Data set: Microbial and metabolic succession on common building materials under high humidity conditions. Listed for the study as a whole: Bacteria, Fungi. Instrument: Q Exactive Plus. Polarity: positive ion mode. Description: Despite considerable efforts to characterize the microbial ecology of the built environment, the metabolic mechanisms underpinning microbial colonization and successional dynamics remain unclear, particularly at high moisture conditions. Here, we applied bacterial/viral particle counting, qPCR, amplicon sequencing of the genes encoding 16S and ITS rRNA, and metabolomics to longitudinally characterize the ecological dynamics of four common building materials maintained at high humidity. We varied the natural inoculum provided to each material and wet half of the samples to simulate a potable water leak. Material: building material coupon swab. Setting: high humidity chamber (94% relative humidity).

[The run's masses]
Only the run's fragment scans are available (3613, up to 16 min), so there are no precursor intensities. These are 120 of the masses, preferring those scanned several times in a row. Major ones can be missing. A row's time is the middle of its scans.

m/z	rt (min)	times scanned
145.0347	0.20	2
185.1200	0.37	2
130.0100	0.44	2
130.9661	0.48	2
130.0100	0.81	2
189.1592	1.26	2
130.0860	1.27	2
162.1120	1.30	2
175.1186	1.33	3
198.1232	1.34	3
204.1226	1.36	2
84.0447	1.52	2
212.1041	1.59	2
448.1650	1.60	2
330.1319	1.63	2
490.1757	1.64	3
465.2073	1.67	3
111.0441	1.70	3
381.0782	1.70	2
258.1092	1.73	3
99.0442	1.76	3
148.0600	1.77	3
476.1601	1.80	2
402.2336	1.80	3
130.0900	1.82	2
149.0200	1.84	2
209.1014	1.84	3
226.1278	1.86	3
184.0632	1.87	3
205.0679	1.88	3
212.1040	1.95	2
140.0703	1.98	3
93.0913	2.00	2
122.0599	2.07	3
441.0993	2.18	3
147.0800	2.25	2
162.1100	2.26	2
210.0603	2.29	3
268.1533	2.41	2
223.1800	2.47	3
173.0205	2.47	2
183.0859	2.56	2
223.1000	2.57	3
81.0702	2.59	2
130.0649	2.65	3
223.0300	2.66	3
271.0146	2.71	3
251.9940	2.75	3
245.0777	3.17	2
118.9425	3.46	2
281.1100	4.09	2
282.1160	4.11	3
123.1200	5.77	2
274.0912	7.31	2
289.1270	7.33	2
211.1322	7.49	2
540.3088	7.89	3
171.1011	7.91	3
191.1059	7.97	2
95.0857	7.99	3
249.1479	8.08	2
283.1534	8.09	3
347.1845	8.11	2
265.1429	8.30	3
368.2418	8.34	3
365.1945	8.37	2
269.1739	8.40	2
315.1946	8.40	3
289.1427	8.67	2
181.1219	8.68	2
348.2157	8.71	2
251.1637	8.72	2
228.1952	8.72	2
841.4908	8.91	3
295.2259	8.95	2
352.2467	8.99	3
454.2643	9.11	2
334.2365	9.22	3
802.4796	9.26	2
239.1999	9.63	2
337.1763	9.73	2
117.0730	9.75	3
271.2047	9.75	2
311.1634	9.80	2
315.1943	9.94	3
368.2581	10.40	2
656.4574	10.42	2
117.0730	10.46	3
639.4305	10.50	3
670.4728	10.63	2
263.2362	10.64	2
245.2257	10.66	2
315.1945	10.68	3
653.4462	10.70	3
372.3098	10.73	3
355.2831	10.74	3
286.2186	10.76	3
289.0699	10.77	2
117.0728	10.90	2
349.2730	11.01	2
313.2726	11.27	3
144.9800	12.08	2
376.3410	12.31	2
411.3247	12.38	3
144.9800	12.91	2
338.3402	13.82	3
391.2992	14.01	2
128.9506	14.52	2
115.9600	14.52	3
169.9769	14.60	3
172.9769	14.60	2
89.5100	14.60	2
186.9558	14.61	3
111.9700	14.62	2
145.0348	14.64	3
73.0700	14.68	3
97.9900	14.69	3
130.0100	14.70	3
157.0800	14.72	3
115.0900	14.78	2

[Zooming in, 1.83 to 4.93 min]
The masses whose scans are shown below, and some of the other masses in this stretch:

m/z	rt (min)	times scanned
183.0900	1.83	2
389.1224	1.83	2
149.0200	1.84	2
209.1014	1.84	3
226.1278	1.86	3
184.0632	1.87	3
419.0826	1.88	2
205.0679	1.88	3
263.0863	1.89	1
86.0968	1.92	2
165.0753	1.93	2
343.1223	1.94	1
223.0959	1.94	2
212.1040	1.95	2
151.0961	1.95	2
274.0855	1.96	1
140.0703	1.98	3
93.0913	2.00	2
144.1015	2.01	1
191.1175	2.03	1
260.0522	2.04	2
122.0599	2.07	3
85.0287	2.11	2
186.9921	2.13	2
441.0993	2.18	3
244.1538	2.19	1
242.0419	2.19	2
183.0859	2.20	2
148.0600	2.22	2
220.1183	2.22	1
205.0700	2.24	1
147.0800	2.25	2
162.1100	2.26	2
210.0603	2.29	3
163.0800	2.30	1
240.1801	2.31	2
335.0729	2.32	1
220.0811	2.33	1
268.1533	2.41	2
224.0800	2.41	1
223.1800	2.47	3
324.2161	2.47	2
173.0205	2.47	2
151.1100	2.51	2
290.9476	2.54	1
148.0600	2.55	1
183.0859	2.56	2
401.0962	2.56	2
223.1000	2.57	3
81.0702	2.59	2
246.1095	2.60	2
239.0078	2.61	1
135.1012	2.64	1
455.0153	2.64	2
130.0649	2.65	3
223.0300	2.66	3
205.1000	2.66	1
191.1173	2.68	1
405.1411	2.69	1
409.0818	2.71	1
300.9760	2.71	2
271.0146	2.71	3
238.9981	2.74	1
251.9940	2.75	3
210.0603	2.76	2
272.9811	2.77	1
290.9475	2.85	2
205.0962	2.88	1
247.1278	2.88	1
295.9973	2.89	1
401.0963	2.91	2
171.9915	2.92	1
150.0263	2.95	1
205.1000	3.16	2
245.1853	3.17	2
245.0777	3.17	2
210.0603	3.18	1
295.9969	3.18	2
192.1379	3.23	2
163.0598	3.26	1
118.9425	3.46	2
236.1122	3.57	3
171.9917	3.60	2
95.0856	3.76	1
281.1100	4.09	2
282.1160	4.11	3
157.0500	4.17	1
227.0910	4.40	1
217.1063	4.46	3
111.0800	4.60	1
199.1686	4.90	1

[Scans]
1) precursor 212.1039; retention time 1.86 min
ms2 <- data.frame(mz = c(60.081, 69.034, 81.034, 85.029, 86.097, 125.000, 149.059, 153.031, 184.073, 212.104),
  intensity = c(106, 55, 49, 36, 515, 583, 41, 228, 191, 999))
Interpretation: The ion is C7H19NO4P+. (p = 0.96).
Annotated peaks:
  212.104: C7H19NO4P+ precursor
  184.073: C5H15NO4P+
  153.031: C4H10O4P+
  125.000: C2H6O4P+
  86.097: C5H12N+
  81.034: C5H5O+
  69.034: C4H5O+
  60.081: C3H10N+
Structure candidates for C7H19NO4P [M]+, most likely first:
  2-[ethoxy(hydroxy)phosphoryl]oxyethyl-trimethylazanium, CCOP(=O)(O)OCC[N+](C)(C)C 0.32
  other 0.68

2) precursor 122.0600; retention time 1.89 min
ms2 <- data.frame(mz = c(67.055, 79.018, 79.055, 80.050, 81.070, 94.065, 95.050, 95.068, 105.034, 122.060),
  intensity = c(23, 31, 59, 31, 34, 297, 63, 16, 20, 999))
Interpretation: The ion is C7H8NO+. (p = 1.00).
Annotated peaks:
  122.060: C7H8NO+ precursor
  105.034: C7H5O+
  95.050: C6H7O+
  94.065: C6H8N+
  80.050: C5H6N+
  79.055: C6H7+
  79.018: C5H3O+
  67.055: C5H7+
Structure candidates, most likely first:
  Benzamide, NC(=O)c1ccccc1 as [M+H]+ 0.18
  Gabaculine, NC1C=CC=C(C(=O)O)C1 as [M+H-H2O]+ 0.07
  NC=C1C=CC=CC1=O as [M+H]+ 0.03
  6-aminocyclohexa-1,3-diene-1-carboxylic acid, NC1CC=CC=C1C(=O)O as [M+H-H2O]+ 0.03
  other 0.69

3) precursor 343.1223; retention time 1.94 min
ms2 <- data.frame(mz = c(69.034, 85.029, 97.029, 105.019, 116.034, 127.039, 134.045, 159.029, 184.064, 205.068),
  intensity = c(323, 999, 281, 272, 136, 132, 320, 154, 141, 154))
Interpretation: The ion is C12H23O11+. (p = 1.00).
Annotated peaks:
  159.029: C6H7O5+
  127.039: C6H7O3+
  105.019: C3H5O4+
  97.029: C5H5O2+
  85.029: C4H5O2+
  69.034: C4H5O+

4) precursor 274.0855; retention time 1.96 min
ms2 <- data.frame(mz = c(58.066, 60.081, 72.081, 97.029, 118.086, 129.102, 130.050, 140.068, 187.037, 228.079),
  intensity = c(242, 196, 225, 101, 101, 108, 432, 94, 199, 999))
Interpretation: Best ion formula, uncertain: C10H16N3O4S+. This scan alone may not settle the call. (p = 0.63).
Annotated peaks:
  130.050: C5H8NO3+
  129.102: C6H13N2O+
  118.086: C5H12NO2+
  97.029: C5H5O2+
  72.081: C4H10N+
  60.081: C3H10N+
  58.066: C3H8N+

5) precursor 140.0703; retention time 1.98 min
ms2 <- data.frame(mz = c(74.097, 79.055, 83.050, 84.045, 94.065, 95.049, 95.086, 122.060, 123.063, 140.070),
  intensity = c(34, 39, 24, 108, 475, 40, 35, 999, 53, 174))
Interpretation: Likely formula C7H9NO2 ([M+H]+, ion C7H10NO2+). (p = 0.86).
Annotated peaks:
  140.070: C7H10NO2+ precursor
  122.060: C7H8NO+
  95.049: C6H7O+
  94.065: C6H8N+
  84.045: C4H6NO+

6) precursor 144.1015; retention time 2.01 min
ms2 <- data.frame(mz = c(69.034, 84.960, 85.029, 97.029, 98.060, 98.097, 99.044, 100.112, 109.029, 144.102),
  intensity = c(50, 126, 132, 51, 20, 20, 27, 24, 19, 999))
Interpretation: The ion is C7H14NO2+. (p = 0.95).
Annotated peaks:
  144.102: C7H14NO2+ precursor
  100.112: C6H14N+
  99.044: C5H7O2+
  98.097: C6H12N+
  98.060: C5H8NO+
  85.029: C4H5O2+
  69.034: C4H5O+

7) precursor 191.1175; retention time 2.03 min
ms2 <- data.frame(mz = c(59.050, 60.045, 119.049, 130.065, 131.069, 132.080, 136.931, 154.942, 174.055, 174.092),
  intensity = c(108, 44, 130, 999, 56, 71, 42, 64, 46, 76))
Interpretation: Best ion formula, uncertain: C11H15N2O+. (p = 0.84).
Annotated peaks:
  174.092: C11H12NO+
  132.080: C9H10N+
  130.065: C9H8N+
  119.049: C8H7O+
  60.045: C2H6NO+
  59.050: C3H7O+
Structure candidates for C11H14N2O [M+H]+, most likely first:
  Tryptophanol, NC(CO)Cc1c[nH]c2ccccc12 0.15
  other 0.85

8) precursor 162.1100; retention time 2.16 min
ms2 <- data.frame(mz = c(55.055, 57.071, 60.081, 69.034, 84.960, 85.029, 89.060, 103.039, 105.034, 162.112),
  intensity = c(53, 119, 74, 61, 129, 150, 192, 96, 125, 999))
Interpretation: The ion is C7H16NO3+. (p = 0.92).
Annotated peaks:
  162.112: C7H16NO3+ precursor
  103.039: C4H7O3+
  89.060: C4H9O2+
  85.029: C4H5O2+
  69.034: C4H5O+
  60.081: C3H10N+
  57.071: C4H9+
  55.055: C4H7+

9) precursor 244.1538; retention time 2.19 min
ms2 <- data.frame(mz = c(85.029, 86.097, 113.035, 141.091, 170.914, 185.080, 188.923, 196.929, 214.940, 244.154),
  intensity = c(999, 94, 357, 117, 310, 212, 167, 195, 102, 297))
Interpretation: Level 3: CAR 5:1 | C12H21NO4 | [M+H]+. The chain is known only by its carbons and double bonds.
Annotated peaks:
  244.154: C12H22NO4+ precursor
  185.080: C9H13O4+
  141.091: C8H13O2+
  86.097: C5H12N+
  85.029: C4H5O2+

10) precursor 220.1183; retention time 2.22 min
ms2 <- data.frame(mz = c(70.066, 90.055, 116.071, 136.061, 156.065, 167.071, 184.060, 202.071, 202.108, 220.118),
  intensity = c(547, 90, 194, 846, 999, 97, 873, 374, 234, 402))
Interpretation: The ion is C9H18NO5+. (p = 0.90).
Annotated peaks:
  220.118: C9H18NO5+ precursor
  202.108: C9H16NO4+
  167.071: C9H11O3+
  156.065: C7H10NO3+
  136.061: C4H10NO4+
  116.071: C5H10NO2+
  90.055: C3H8NO2+
  70.066: C4H8N+

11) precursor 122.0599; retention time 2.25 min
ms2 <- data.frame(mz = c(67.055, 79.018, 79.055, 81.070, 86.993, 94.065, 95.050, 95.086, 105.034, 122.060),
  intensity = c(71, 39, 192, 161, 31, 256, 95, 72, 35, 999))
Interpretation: The ion is C7H8NO+. (p = 0.99).
Annotated peaks:
  122.060: C7H8NO+ precursor
  105.034: C7H5O+
  95.050: C6H7O+
  94.065: C6H8N+
  79.055: C6H7+
  79.018: C5H3O+
  67.055: C5H7+
Structure candidates for C7H9NO2 [M+H-H2O]+, most likely first:
  Gabaculine, NC1C=CC=C(C(=O)O)C1 0.22
  4-[amino(hydroxy)methyl]phenol, NC(O)c1ccc(O)cc1 0.06
  3,4-Dihydroxybenzylamine, NCc1ccc(O)c(O)c1 0.03
  other 0.69

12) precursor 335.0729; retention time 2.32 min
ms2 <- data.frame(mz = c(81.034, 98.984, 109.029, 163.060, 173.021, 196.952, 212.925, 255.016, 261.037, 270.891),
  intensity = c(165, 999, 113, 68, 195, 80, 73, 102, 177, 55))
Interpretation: Likely formula C9H19O11P ([M+H]+, ion C9H20O11P+). (p = 0.97).
Annotated peaks:
  261.037: C6H14O9P+
  173.021: C3H10O6P+
  163.060: C6H11O5+
  109.029: C6H5O2+
  98.984: H4O4P+
  81.034: C5H5O+
Structure candidates for C9H19O11P [M+H]+, most likely first:
  Glycerylphosphoinositol, O=P(O)(OCC(O)CO)OC1C(O)C(O)C(O)C(O)C1O 0.39
  O=P(O)(OCC(O)CO)OC1OC(CO)C(O)C(O)C1O 0.04
  O=P(O)(OC(CO)CO)OC1C(O)C(O)C(O)C(O)C1O (in silico) 0.03
  other 0.54

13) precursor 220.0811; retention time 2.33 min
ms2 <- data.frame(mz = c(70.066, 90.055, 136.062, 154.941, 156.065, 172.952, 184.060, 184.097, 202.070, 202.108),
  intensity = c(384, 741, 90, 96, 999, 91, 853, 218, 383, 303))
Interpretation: Likely formula C8H13NO6 ([M+H]+, ion C8H14NO6+). (p = 0.94).
Annotated peaks:
  202.070: C8H12NO5+
  184.060: C8H10NO4+
  156.065: C7H10NO3+
  90.055: C3H8NO2+
  70.066: C4H8N+

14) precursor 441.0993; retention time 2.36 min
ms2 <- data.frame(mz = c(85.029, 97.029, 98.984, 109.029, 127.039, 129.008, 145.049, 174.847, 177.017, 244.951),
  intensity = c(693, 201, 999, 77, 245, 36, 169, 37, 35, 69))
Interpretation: Likely formula C12H25O15P ([M+H]+, ion C12H26O15P+). (p = 0.83).
Annotated peaks:
  145.049: C6H9O4+
  127.039: C6H7O3+
  109.029: C6H5O2+
  98.984: H4O4P+
  97.029: C5H5O2+
  85.029: C4H5O2+

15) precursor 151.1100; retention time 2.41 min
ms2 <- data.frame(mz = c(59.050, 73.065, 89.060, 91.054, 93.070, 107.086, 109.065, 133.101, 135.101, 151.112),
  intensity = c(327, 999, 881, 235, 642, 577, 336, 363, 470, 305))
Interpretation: The ion is C10H15O+. (p = 0.92).
Annotated peaks:
  151.112: C10H15O+ precursor
  133.101: C10H13+
  109.065: C7H9O+
  107.086: C8H11+
  93.070: C7H9+
  91.054: C7H7+
  73.065: C4H9O+
  59.050: C3H7O+

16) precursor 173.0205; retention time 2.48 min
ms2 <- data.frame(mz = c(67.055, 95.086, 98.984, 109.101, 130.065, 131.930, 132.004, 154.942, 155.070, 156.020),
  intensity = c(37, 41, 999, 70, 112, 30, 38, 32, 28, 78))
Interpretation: Likely formula C3H9O6P ([M+H]+, ion C3H10O6P+). (p = 0.96).
Annotated peaks:
  98.984: H4O4P+
Structure candidates for C3H9O6P [M+H]+, most likely first:
  Glycerol 3-phosphate, O=P(O)(O)OCC(O)CO 0.37
  Glycerol 2-phosphate, O=P(O)(O)OC(CO)CO 0.11
  1,2-dihydroxypropyl dihydrogen phosphate, CC(O)C(O)OP(=O)(O)O 0.05
  1,1-dihydroxypropan-2-yl dihydrogen phosphate, CC(OP(=O)(O)O)C(O)O 0.04
  other 0.43

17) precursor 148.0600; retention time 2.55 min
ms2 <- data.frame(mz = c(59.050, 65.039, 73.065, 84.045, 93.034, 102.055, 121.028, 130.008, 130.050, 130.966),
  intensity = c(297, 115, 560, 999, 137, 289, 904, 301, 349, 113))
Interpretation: The ion is C5H10NO4+. Another ion of the same compound would help confirm this. (p = 0.98).
Annotated peaks:
  130.050: C5H8NO3+
  102.055: C4H8NO2+
  84.045: C4H6NO+
  73.065: C4H9O+
  59.050: C3H7O+

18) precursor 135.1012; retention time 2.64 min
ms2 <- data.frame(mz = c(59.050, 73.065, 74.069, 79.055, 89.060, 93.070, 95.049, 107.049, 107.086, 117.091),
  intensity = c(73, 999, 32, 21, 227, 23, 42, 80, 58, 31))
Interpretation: The ion is C6H15O3+. (p = 1.00). Class: Organooxygen compounds.
Annotated peaks:
  89.060: C4H9O2+
  73.065: C4H9O+
  59.050: C3H7O+

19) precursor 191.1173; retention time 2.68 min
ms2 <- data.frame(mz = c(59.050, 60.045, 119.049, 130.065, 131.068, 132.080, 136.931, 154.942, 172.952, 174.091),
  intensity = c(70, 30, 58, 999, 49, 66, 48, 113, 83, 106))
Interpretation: Best ion formula, uncertain: C11H15N2O+. (p = 0.84). Class: Indoles and derivatives.
Annotated peaks:
  174.091: C11H12NO+
  132.080: C9H10N+
  130.065: C9H8N+
  119.049: C8H7O+
  59.050: C3H7O+
Structure candidates for C11H14N2O [M+H]+, most likely first:
  Tryptophanol, NC(CO)Cc1c[nH]c2ccccc12 0.15
  other 0.85

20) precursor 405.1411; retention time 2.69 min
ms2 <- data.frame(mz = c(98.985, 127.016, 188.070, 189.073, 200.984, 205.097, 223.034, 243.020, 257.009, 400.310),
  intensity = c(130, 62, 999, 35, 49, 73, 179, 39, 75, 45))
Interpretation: Formula candidates: C21H22N2NaO5+, score 0.89. If right, neutral C21H22N2O5, [M+Na]+. Assuming C21H22N2NaO5+: fragments: 223.034 C9H7N2O5+, 205.097 C11H13N2O2+, 188.070 C11H10NO2+, 127.016 C7H4NaO+.

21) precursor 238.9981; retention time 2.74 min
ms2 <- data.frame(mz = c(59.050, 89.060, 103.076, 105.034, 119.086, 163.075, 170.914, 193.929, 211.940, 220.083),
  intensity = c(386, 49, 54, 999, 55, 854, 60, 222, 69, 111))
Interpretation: Small ions: 59.050 C3H7O+.

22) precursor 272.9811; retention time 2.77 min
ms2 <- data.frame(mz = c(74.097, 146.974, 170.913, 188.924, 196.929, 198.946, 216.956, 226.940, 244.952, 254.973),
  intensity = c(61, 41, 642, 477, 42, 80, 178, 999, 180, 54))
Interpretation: Neutral losses: C2H6O to 226.940.

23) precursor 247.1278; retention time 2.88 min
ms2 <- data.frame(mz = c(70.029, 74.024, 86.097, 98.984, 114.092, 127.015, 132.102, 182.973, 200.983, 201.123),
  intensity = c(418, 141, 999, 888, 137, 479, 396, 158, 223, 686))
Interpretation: Likely formula C10H18N2O5 ([M+H]+, ion C10H19N2O5+). (p = 0.89).
Annotated peaks:
  201.123: C9H17N2O3+
  132.102: C6H14NO2+
  114.092: C6H12NO+
  86.097: C5H12N+
  74.024: C2H4NO2+
  70.029: C3H4NO+
Structure candidates for C10H18N2O5 [M+H]+, most likely first:
  Asp-Ile, CCC(C)C(NC(=O)C(N)CC(=O)O)C(=O)O 0.16
  beta-Aspartylleucine, CC(C)CC(NC(=O)CC(N)C(=O)O)C(=O)O 0.06
  Leu-Asp, CC(C)CC(N)C(=O)NC(CC(=O)O)C(=O)O 0.05
  other 0.73

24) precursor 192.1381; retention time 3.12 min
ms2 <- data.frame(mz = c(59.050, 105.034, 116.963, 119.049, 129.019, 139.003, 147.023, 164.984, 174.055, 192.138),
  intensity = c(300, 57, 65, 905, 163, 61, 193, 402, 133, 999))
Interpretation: The ion is C12H18NO+. (p = 0.98). Class: Benzene and substituted derivatives.
Annotated peaks:
  192.138: C12H18NO+ precursor
  119.049: C8H7O+
  105.034: C7H5O+
  59.050: C3H7O+

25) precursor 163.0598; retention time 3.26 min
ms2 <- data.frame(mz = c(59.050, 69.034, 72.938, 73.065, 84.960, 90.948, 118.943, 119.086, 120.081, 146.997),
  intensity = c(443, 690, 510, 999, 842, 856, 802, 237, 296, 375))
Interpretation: Small ions: 73.065 C4H9O+, 69.034 C4H5O+, 59.050 C3H7O+.

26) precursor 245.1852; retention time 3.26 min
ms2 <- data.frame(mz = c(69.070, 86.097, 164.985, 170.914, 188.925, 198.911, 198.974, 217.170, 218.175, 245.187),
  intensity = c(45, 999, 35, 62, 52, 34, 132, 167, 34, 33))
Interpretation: Likely formula C12H24N2O3 ([M+H]+, ion C12H25N2O3+). (p = 0.91).
Annotated peaks:
  245.187: C12H25N2O3+ precursor
  86.097: C5H12N+
  69.070: C5H9+
Structure candidates for C12H24N2O3 [M+H]+, most likely first:
  Leucylleucine, CC(C)CC(N)C(=O)NC(CC(C)C)C(=O)O 0.20
  H-Leu-Ile-OH, CCC(C)C(NC(=O)C(N)CC(C)C)C(=O)O 0.06
  H-Ile-Leu-OH, CCC(C)C(N)C(=O)NC(CC(C)C)C(=O)O 0.05
  2-[[(2S)-2-amino-4-methylpentanoyl]amino]hexanoic acid, CCCCC(NC(=O)C(N)CC(C)C)C(=O)O 0.03
  2-(2-aminohexanoylamino)-4-methylpentanoic acid, CCCCC(N)C(=O)NC(CC(C)C)C(=O)O 0.03
  other 0.63

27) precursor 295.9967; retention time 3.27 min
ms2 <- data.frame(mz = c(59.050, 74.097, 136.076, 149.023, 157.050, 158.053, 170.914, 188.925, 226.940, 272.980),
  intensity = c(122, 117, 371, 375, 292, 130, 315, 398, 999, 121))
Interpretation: Reads as inorganic or metal-containing ion. (p = 0.80)

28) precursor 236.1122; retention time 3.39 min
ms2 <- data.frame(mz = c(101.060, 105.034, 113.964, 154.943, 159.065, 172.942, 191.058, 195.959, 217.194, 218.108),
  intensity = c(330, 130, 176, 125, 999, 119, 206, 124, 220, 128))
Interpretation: Likely formula C9H14O6 ([M+NH4]+, ion C9H18NO6+). (p = 0.96).
Annotated peaks:
  159.065: C7H11O4+
  105.034: C7H5O+
  101.060: C5H9O2+
Structure candidates for C9H14O6 [M+NH4]+, most likely first:
  triacetin, CC(=O)OCC(COC(C)=O)OC(C)=O 0.34
  1,1-diacetyloxypropan-2-yl acetate, CC(=O)OC(C)C(OC(C)=O)OC(C)=O 0.34
  other 0.32

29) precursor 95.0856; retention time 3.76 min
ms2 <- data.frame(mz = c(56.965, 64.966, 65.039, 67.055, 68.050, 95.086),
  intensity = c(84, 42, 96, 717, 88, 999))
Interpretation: The ion is C7H11+. (p = 0.90).
Annotated peaks:
  95.086: C7H11+ precursor
  67.055: C5H7+
  65.039: C5H5+

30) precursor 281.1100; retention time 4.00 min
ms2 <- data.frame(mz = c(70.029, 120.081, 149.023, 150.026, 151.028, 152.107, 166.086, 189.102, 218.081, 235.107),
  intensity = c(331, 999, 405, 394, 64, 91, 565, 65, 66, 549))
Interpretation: Small ions: 120.081 C8H10N+, 70.029 C3H4NO+. Possible markers: 120.081 (phenylalanine immonium).

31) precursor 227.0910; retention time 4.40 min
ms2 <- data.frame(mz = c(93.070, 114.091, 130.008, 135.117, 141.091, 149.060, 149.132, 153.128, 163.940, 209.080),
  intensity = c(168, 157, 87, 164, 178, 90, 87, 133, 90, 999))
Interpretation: Likely formula C11H14O5 ([M+H]+, ion C11H15O5+). (p = 0.93).
Annotated peaks:
  209.080: C11H13O4+
  149.060: C9H9O2+
  141.091: C8H13O2+
  93.070: C7H9+

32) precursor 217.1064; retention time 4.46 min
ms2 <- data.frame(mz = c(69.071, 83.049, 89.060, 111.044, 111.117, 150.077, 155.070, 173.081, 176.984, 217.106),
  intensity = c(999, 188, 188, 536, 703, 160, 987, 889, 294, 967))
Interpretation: Likely formula C10H16O5 ([M+H]+, ion C10H17O5+). (p = 0.87).
Annotated peaks:
  217.106: C10H17O5+ precursor
  173.081: C8H13O4+
  155.070: C8H11O3+
  111.117: C8H15+
  111.044: C6H7O2+
  89.060: C4H9O2+
  83.049: C5H7O+
  69.071: C5H9+

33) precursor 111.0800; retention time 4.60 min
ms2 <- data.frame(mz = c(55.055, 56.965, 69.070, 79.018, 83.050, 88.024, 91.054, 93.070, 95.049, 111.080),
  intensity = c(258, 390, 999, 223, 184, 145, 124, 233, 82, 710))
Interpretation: The ion is C7H11O+. (p = 0.99).
Annotated peaks:
  111.080: C7H11O+ precursor
  95.049: C6H7O+
  93.070: C7H9+
  83.050: C5H7O+
  69.070: C5H9+
  55.055: C4H7+
Structure candidates for C7H10O [M+H]+, most likely first:
  4-methylhexa-3,5-dien-2-one, C=CC(C)=CC(C)=O 0.05
  hepta-3,5-dien-2-one, CC=CC=CC(C)=O 0.05
  other 0.90

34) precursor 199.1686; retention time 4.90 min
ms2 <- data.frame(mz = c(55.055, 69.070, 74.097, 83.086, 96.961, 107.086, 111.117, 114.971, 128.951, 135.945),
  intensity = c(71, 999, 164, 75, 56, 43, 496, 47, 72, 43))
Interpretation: The ion is C12H23O2+. (p = 1.00).
Annotated peaks:
  111.117: C8H15+
  107.086: C8H11+
  83.086: C6H11+
  69.070: C5H9+
  55.055: C4H7+

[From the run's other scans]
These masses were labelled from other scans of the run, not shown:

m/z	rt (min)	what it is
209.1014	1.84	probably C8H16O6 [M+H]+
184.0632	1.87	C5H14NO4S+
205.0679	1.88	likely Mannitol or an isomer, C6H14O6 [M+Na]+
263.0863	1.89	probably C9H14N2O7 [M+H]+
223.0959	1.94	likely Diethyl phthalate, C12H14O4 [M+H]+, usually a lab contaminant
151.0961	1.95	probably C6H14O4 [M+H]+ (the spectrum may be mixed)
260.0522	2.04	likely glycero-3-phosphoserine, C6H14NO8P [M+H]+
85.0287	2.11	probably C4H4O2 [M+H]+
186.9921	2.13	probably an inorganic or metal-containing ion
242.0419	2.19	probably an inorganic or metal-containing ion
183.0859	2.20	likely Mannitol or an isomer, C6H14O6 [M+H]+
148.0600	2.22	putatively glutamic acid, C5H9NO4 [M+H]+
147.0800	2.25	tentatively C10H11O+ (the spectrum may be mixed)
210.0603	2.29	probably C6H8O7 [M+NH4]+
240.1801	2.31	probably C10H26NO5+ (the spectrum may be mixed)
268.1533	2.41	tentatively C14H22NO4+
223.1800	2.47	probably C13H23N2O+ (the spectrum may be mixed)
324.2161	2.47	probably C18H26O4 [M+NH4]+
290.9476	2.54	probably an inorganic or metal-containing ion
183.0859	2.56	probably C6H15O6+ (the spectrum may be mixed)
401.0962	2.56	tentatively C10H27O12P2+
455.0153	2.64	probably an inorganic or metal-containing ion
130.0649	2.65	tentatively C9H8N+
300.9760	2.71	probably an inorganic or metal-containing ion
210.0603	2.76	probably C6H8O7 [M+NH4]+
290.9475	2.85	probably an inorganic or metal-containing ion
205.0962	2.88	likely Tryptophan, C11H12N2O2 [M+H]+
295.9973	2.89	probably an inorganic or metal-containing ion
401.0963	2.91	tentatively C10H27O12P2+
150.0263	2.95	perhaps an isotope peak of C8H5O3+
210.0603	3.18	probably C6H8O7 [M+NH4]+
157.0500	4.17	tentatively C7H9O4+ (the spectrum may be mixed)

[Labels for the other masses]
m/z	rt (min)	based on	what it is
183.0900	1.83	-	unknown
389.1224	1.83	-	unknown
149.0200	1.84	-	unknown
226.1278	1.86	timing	probably [M+NH4]+ of the molecule that gives 209.1014 (C8H16O6)
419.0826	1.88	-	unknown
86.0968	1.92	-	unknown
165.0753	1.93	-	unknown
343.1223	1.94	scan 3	C12H23O11+
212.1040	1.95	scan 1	C7H19NO4P+
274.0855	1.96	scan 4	tentatively C10H16N3O4S+
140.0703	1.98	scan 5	probably C7H9NO2 [M+H]+
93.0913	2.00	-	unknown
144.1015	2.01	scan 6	C7H14NO2+
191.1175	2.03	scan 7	tentatively C11H15N2O+
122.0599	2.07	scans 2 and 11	C7H8NO+
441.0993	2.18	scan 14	probably C12H25O15P [M+H]+
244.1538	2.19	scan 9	CAR 5:1, C12H21NO4 [M+H]+
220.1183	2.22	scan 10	C9H18NO5+
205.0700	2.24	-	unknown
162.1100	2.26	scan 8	C7H16NO3+
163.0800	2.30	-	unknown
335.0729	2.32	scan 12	probably C9H19O11P [M+H]+
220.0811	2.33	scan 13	probably C8H13NO6 [M+H]+
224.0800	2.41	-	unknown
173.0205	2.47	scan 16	probably C3H9O6P [M+H]+
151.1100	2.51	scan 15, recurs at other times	C10H15O+ (perhaps background, or a peak's tail)
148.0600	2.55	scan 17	probably C5H10NO4+
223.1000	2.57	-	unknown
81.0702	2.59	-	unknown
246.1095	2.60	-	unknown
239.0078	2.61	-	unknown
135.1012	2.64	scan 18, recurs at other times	C6H15O3+ (perhaps background, or a peak's tail)
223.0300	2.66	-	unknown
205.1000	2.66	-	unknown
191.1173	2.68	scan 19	tentatively C11H15N2O+
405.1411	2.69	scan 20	unknown
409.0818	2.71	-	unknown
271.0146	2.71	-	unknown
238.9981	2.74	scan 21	unknown
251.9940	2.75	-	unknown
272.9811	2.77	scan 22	unknown
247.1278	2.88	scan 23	probably C10H18N2O5 [M+H]+
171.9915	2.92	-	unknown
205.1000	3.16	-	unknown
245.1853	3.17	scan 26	probably C12H24N2O3 [M+H]+
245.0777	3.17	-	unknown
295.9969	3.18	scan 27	probably an inorganic or metal-containing ion
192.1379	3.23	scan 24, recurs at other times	C12H18NO+ (perhaps background, or a peak's tail)
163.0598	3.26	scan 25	unknown
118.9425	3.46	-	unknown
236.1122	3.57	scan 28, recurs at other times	probably C9H14O6 [M+NH4]+ (perhaps background, or a peak's tail)
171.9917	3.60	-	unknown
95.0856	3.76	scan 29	C7H11+
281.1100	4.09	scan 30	unknown
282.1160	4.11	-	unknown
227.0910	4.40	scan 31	probably C11H14O5 [M+H]+
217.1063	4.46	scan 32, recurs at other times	probably C10H16O5 [M+H]+ (perhaps background, or a peak's tail)
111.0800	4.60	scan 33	C7H11O+
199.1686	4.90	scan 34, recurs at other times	C12H23O2+ (perhaps background, or a peak's tail)

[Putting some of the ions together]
- At 1.84 min, 2 masses probably come from one molecule, C8H16O6: 209.1014 [M+H]+ and 226.1278 [M+NH4]+.